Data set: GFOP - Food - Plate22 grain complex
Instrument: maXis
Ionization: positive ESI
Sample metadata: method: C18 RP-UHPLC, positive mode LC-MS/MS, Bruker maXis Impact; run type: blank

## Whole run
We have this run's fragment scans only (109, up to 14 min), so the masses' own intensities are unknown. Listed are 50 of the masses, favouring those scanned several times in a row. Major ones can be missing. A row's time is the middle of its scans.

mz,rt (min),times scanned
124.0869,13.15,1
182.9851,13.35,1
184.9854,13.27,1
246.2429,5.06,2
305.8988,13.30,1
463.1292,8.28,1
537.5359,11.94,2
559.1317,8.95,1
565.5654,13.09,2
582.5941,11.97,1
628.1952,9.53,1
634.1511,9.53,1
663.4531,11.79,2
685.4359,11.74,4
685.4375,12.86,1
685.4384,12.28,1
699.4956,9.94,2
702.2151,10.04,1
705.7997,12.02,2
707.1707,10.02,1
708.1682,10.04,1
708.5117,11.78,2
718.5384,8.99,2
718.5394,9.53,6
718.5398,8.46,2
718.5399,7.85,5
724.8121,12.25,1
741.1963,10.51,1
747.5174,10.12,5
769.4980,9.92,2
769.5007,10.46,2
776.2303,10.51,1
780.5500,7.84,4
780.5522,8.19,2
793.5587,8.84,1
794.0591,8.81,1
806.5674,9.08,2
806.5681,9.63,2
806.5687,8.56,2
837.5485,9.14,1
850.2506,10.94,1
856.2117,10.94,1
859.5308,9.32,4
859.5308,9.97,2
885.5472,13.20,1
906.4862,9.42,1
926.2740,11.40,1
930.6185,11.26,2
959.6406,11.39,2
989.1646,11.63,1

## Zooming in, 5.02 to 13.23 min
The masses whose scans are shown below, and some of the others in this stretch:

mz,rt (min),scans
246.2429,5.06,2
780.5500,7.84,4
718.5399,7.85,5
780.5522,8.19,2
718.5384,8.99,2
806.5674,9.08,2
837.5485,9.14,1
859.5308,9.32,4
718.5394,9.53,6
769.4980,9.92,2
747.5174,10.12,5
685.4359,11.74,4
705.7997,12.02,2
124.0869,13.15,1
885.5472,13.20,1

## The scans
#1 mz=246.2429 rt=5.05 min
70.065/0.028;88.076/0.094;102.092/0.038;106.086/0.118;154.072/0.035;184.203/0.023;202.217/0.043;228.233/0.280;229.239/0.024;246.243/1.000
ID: Ion formula C14H32NO2+; adduct and structure open. Likely class: Fatty Acyls.
Assigned peaks:
- 246.243 = C14H32NO2+ (precursor)
- 228.233 = C14H30NO+
- 202.217 = C12H28NO+

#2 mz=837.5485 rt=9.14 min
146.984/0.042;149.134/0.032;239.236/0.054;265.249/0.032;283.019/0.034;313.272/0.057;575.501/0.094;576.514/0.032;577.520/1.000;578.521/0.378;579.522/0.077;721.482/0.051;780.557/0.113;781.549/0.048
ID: C43H82O13P+; most likely C43H81O13P as [M+H]+. No structure assigned. Likely class: Glycerophospholipids.
Assigned peaks:
- 721.482 = C41H70O8P+
- 577.520 = C37H69O4+
- 575.501 = C37H67O4+
- 239.236 = C16H31O+
- 146.984 = C4H4O4P+

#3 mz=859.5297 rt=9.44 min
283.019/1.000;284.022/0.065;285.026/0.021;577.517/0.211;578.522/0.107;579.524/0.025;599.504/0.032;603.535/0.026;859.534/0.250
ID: C43H81NaO13P+; most likely C43H81O13P as [M+Na]+. No structure assigned. Likely class: Glycerophospholipids.
Assigned peaks:
- 859.534 = C43H81NaO13P+ (precursor)
- 283.019 = C6H13NaO9P+

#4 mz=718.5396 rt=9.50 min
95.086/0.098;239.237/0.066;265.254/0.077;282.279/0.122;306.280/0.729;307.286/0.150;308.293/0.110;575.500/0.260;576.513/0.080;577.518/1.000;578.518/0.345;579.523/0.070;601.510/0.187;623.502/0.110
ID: Ion formula C39H77NO8P+; adduct and structure open. Likely class: Glycerophospholipids.
Assigned peaks:
- 623.502 = C34H72O7P+
- 577.518 = C37H69O4+
- 576.513 = C33H71NO4P+
- 306.280 = C20H36NO+
- 282.279 = C18H36NO+
- 265.254 = C18H33O+
- 239.237 = C16H31O+
- 95.086 = C7H11+

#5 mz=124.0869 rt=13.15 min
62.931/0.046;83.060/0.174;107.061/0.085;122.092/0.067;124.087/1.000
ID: Ion formula C6H10N3+; adduct and structure open.
Assigned peaks:
- 124.087 = C6H10N3+ (precursor)
- 107.061 = C6H7N2+
- 83.060 = C4H7N2+

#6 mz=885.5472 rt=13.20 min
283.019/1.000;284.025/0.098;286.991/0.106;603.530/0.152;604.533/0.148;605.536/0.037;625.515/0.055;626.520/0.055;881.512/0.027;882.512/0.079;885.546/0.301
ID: C45H83NaO13P+; most likely C45H83O13P as [M+Na]+. No structure assigned. Likely class: Glycerophospholipids.
Assigned peaks:
- 885.546 = C45H83NaO13P+ (precursor)
- 603.530 = C37H72NaO4+
- 283.019 = C6H13NaO9P+

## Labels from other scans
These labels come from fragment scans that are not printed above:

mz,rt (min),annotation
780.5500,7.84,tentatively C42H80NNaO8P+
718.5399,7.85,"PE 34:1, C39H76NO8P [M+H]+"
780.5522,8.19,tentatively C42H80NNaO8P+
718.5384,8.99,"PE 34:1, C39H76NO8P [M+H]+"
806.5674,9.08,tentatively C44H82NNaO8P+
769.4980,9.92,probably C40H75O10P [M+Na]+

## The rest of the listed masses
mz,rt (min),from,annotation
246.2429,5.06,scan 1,C14H32NO2+
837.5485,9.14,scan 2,probably C43H81O13P [M+H]+
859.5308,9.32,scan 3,probably C43H81O13P [M+Na]+
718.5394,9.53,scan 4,C39H77NO8P+
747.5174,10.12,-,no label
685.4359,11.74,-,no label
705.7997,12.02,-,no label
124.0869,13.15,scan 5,C6H10N3+
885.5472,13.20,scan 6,probably C45H83O13P [M+Na]+